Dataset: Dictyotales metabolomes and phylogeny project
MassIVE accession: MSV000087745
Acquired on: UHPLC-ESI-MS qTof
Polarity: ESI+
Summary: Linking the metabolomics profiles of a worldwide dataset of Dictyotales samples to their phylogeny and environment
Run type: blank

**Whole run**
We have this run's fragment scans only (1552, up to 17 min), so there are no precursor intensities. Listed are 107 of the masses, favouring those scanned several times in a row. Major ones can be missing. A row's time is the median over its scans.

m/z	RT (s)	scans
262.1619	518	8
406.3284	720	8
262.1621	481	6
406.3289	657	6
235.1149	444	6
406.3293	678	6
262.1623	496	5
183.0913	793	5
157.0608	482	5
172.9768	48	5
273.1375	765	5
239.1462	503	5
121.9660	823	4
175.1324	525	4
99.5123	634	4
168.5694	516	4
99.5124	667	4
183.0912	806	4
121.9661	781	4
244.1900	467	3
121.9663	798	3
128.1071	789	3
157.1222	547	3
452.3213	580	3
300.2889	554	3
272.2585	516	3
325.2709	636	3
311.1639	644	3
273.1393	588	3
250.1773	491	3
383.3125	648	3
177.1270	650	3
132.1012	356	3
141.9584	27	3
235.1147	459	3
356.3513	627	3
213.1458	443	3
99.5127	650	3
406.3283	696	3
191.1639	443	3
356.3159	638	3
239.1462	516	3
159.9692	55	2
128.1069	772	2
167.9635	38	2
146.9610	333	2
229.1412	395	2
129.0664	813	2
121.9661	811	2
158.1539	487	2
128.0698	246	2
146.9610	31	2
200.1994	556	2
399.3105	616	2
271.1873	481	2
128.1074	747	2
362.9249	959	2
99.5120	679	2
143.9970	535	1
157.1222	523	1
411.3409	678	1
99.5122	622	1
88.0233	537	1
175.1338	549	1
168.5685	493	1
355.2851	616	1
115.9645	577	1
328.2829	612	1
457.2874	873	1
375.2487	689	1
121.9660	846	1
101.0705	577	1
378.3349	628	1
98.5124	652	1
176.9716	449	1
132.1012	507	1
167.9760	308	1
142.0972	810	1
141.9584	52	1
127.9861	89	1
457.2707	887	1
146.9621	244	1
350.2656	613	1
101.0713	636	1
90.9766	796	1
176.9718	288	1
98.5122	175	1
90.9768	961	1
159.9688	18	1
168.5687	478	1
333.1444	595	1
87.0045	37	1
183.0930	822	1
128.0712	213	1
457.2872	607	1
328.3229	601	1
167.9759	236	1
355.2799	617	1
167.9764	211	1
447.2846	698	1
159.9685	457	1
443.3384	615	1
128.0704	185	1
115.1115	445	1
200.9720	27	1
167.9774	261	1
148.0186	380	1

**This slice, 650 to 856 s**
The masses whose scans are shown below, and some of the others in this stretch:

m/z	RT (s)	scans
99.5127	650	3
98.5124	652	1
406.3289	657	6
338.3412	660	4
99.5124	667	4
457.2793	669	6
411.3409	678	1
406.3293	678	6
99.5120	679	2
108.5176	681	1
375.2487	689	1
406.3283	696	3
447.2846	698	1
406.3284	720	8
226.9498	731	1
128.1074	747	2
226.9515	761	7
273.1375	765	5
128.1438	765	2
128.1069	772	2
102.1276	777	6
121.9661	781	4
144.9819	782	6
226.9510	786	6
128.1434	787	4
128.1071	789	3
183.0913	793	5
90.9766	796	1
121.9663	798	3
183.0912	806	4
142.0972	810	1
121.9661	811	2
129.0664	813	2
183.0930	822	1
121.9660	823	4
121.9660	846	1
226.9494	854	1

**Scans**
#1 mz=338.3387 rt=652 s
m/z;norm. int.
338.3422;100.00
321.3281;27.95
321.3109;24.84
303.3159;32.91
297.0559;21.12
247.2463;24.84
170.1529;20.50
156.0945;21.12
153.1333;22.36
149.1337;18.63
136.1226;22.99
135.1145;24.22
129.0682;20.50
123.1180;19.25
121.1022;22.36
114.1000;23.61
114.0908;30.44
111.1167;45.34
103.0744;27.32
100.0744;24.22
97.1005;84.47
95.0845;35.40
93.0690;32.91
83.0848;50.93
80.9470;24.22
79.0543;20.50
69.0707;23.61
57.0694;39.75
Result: Formula: undetermined. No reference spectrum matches.

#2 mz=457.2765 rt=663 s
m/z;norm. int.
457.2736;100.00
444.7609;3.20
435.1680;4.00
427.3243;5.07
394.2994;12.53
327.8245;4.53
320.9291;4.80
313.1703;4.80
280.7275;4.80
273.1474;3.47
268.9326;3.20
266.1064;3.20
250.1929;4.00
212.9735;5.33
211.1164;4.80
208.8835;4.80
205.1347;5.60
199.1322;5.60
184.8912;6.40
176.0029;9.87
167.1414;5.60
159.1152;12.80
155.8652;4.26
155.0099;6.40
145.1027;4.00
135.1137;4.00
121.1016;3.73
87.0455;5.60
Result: Formula: undetermined. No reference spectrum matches.

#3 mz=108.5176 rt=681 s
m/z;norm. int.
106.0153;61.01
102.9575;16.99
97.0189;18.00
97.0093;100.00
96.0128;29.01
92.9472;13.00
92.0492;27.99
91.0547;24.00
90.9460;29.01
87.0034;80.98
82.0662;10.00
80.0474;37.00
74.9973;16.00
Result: Formula: undetermined. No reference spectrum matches.

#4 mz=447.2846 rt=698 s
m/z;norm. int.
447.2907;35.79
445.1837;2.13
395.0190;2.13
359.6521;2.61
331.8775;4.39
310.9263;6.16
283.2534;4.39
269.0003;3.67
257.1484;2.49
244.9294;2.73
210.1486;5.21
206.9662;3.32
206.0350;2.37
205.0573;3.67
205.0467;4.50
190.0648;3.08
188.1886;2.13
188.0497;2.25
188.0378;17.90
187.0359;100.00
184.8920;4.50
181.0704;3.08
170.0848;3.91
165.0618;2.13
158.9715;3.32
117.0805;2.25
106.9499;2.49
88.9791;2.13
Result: Ion formula probably C28H40NaO3+. Another ion of the same compound would help confirm this.
Annotated peaks: 187.0359 = C9H8NaO3+; 447.2907 = C28H40NaO3+ precursor

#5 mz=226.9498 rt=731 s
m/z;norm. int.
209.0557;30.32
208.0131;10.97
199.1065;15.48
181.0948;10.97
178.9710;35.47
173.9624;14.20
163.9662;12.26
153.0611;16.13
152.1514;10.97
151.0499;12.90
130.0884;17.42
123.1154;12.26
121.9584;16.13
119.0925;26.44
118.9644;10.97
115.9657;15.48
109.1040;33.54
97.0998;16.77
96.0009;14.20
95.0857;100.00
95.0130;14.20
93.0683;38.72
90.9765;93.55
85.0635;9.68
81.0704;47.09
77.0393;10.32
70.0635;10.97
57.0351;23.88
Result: Formula: undetermined. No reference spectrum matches.

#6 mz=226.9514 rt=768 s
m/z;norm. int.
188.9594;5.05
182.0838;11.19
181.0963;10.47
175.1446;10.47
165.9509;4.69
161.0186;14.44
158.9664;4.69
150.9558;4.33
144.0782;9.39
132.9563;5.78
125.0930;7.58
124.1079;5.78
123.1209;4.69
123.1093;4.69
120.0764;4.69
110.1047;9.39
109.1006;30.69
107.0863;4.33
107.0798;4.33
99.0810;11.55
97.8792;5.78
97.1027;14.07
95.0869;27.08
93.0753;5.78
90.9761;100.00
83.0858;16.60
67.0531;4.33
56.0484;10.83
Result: Formula: undetermined. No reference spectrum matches.

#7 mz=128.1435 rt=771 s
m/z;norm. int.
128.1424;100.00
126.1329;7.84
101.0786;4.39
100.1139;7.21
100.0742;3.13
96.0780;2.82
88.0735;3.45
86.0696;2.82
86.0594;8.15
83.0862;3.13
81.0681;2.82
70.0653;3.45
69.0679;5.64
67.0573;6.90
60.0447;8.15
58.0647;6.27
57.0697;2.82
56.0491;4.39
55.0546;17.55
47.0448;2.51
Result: Ion C8H18N+, likely [M+H]+ of C8H17N; structure open.

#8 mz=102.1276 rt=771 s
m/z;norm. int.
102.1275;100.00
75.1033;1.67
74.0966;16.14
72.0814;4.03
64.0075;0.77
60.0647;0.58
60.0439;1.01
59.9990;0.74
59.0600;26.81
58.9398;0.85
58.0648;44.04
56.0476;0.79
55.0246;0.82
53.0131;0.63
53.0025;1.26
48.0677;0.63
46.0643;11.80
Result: [M+H]+ of C6H15N, probably Triethylamine, CCN(CC)CC.
Possible structures for C6H15N [M+H]+ (probability): 0.82 Triethylamine, CCN(CC)CC; 0.18 something else
Annotated peaks: 46.0643 = C2H8N+; 58.0648 = C3H8N+; 72.0814 = C4H10N+; 74.0966 = C4H12N+; 102.1275 = C6H16N+ precursor

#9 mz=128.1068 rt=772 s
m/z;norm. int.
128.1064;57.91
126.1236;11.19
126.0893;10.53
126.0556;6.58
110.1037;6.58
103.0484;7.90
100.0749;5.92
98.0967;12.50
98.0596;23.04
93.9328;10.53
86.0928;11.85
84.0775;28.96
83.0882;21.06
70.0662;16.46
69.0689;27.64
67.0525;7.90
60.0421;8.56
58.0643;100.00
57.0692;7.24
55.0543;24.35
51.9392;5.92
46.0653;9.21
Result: The ion is C7H14NO+. A better scan would help confirm this.
Annotated peaks: 46.0653 = C2H8N+; 55.0543 = C4H7+; 57.0692 = C4H9+; 58.0643 = C3H8N+; 69.0689 = C5H9+; 98.0596 = C5H8NO+; 98.0967 = C6H12N+; 100.0749 = C5H10NO+; 128.1064 = C7H14NO+ precursor

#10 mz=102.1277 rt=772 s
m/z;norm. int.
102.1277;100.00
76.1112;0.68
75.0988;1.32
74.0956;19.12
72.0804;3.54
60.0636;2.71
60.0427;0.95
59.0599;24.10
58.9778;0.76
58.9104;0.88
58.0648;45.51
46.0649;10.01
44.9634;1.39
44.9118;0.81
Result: [M+H]+ of C6H15N, probably Triethylamine, CCN(CC)CC.
Possible structures for C6H15N [M+H]+ (probability): 0.82 Triethylamine, CCN(CC)CC; 0.18 something else
Annotated peaks: 46.0649 = C2H8N+; 58.0648 = C3H8N+; 72.0804 = C4H10N+; 74.0956 = C4H12N+; 102.1277 = C6H16N+ precursor

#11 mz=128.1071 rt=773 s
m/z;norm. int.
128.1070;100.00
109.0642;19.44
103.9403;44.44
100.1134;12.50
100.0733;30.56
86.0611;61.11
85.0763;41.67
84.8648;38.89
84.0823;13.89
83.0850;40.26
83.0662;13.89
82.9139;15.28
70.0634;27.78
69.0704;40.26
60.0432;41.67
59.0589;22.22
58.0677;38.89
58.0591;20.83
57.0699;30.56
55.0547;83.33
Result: The ion is C7H14NO+.

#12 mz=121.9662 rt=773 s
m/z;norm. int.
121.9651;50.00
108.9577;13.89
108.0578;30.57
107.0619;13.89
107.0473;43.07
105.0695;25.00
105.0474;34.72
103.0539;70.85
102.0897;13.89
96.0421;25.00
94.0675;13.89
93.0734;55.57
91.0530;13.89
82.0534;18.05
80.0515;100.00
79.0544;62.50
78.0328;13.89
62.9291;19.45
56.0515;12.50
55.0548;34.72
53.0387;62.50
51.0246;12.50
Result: Formula: undetermined. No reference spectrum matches.

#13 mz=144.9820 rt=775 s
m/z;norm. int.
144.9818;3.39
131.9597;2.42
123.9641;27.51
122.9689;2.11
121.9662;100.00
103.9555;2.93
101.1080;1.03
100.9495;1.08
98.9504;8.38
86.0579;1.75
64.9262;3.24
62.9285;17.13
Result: Likely inorganic or metal-containing ion.

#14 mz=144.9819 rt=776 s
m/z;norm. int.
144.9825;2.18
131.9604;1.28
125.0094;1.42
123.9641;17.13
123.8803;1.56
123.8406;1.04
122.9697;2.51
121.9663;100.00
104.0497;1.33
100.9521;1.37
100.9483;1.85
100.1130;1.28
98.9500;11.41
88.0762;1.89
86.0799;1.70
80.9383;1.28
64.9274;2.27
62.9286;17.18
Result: Likely inorganic or metal-containing ion.

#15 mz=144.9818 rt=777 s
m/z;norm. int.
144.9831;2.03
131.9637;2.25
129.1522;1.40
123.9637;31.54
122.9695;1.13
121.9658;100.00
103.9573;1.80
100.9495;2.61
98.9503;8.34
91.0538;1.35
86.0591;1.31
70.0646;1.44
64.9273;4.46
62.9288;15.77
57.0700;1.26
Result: Likely inorganic or metal-containing ion.

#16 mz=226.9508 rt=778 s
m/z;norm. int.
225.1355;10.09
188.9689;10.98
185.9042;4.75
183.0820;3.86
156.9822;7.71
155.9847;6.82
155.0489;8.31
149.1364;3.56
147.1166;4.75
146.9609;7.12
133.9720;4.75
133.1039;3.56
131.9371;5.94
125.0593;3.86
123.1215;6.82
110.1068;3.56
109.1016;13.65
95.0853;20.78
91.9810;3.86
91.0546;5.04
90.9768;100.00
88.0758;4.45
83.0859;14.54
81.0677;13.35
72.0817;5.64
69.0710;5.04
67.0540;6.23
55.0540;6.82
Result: Formula: undetermined. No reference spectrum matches.

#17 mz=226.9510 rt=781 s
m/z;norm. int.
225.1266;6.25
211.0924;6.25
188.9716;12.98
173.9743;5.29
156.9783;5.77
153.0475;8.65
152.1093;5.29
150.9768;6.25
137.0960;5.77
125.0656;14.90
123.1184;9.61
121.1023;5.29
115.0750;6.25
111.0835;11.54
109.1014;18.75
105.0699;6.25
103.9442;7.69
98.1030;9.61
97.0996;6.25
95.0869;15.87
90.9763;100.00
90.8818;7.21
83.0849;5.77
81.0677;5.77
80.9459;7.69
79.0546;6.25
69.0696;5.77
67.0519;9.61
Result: Formula: undetermined. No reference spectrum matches.

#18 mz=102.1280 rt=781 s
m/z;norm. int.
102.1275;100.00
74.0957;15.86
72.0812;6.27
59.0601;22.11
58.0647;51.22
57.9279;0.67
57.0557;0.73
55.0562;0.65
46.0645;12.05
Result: [M+H]+ of C6H15N, probably Triethylamine, CCN(CC)CC.
Possible structures for C6H15N [M+H]+ (probability): 0.82 Triethylamine, CCN(CC)CC; 0.18 something else
Annotated peaks: 46.0645 = C2H8N+; 58.0647 = C3H8N+; 72.0812 = C4H10N+; 74.0957 = C4H12N+; 102.1275 = C6H16N+ precursor

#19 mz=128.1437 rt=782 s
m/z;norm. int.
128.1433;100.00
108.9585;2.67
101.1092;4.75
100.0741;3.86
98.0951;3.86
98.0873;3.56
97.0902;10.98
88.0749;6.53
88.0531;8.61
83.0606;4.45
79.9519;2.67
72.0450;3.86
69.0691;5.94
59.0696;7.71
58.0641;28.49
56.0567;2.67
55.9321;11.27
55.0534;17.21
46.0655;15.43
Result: The ion is C8H18N+. A better scan would help confirm this.

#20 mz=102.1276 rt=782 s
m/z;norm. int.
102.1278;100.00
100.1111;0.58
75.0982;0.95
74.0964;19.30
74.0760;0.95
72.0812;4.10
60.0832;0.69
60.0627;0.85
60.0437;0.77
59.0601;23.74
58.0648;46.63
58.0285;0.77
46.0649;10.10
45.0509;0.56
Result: [M+H]+ of C6H15N, probably Triethylamine, CCN(CC)CC.
Possible structures for C6H15N [M+H]+ (probability): 0.82 Triethylamine, CCN(CC)CC; 0.18 something else
Annotated peaks: 46.0649 = C2H8N+; 58.0648 = C3H8N+; 72.0812 = C4H10N+; 74.0964 = C4H12N+; 102.1278 = C6H16N+ precursor

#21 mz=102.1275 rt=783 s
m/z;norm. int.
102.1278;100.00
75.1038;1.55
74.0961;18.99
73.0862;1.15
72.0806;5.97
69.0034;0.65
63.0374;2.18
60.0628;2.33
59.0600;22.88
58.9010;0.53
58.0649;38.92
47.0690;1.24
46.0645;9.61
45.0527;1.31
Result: [M+H]+ of C6H15N, probably Triethylamine, CCN(CC)CC.
Possible structures for C6H15N [M+H]+ (probability): 0.82 Triethylamine, CCN(CC)CC; 0.18 something else
Annotated peaks: 46.0645 = C2H8N+; 58.0649 = C3H8N+; 72.0806 = C4H10N+; 74.0961 = C4H12N+; 102.1278 = C6H16N+ precursor

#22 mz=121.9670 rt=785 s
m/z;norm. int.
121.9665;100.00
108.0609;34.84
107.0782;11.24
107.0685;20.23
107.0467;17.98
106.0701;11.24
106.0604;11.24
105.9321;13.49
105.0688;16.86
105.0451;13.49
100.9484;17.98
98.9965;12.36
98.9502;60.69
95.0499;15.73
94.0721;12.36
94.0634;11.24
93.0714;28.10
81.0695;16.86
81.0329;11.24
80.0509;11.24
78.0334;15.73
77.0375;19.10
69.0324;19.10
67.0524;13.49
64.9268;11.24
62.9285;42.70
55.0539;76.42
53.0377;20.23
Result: Formula: undetermined. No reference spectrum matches.

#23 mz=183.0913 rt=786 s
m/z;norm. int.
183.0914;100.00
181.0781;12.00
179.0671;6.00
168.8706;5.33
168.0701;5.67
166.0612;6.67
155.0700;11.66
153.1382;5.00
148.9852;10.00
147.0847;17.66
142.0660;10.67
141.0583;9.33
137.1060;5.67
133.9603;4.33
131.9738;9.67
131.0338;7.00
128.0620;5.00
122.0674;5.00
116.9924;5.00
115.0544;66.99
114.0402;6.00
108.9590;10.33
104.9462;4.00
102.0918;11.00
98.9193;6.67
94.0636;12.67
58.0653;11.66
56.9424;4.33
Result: Tentatively Harman, Cc1nccc2c1[nH]c1ccccc12 (C12H10N2, [M+H]+).

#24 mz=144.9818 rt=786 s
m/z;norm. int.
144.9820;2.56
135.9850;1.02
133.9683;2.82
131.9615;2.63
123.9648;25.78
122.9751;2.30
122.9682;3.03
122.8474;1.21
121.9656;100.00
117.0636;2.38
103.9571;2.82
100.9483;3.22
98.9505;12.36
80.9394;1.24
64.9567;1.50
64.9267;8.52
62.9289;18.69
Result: Likely inorganic or metal-containing ion.

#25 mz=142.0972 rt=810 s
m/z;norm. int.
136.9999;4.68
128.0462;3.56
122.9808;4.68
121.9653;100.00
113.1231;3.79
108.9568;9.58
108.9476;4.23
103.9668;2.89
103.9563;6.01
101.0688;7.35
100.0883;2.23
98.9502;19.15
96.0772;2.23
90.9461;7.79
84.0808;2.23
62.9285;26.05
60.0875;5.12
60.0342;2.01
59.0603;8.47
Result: Ion formula probably C6H12N3O+. Another ion of the same compound would help confirm this. Some main peaks are unassigned, so the spectrum may be mixed.

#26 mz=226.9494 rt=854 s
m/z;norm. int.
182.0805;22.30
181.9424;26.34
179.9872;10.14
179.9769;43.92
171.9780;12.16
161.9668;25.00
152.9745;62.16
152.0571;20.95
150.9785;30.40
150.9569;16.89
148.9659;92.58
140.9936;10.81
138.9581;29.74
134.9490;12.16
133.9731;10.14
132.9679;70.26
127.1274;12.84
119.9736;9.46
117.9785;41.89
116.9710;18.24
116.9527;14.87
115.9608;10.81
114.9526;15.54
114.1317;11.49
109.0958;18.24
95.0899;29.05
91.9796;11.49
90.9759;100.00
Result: Likely salt cluster ion.

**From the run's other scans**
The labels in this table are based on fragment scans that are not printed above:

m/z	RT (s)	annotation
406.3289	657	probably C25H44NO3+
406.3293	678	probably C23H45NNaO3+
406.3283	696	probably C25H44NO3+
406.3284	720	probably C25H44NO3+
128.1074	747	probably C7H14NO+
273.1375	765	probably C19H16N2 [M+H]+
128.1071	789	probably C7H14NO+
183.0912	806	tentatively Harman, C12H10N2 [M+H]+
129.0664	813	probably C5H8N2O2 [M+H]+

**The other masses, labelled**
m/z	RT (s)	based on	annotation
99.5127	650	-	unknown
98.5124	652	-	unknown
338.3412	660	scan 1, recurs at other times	unknown (perhaps background, or a peak's tail)
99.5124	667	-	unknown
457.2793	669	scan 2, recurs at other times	unknown (perhaps background, or a peak's tail)
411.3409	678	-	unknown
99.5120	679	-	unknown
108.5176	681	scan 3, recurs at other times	unknown (perhaps background, or a peak's tail)
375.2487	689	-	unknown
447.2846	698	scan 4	tentatively C28H40NaO3+
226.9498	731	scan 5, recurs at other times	unknown (perhaps background, or a peak's tail)
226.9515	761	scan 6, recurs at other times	unknown (perhaps background, or a peak's tail)
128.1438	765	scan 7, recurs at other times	probably C8H17N [M+H]+ (perhaps background, or a peak's tail)
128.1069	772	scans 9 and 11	probably C7H14NO+
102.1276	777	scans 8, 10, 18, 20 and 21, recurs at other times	likely Triethylamine, C6H15N [M+H]+, usually a lab contaminant (perhaps background, or a peak's tail)
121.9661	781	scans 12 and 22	unknown
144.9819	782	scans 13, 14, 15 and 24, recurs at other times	probably an inorganic or metal-containing ion (perhaps background, or a peak's tail)
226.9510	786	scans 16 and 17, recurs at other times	unknown (perhaps background, or a peak's tail)
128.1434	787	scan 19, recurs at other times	probably C8H18N+ (perhaps background, or a peak's tail)
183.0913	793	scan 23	tentatively Harman, C12H10N2 [M+H]+
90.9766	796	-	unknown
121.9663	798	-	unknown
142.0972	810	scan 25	tentatively C6H12N3O+ (the spectrum may be mixed)
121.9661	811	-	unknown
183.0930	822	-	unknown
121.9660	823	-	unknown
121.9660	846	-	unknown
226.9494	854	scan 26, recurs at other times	probably a salt cluster ion (perhaps background, or a peak's tail)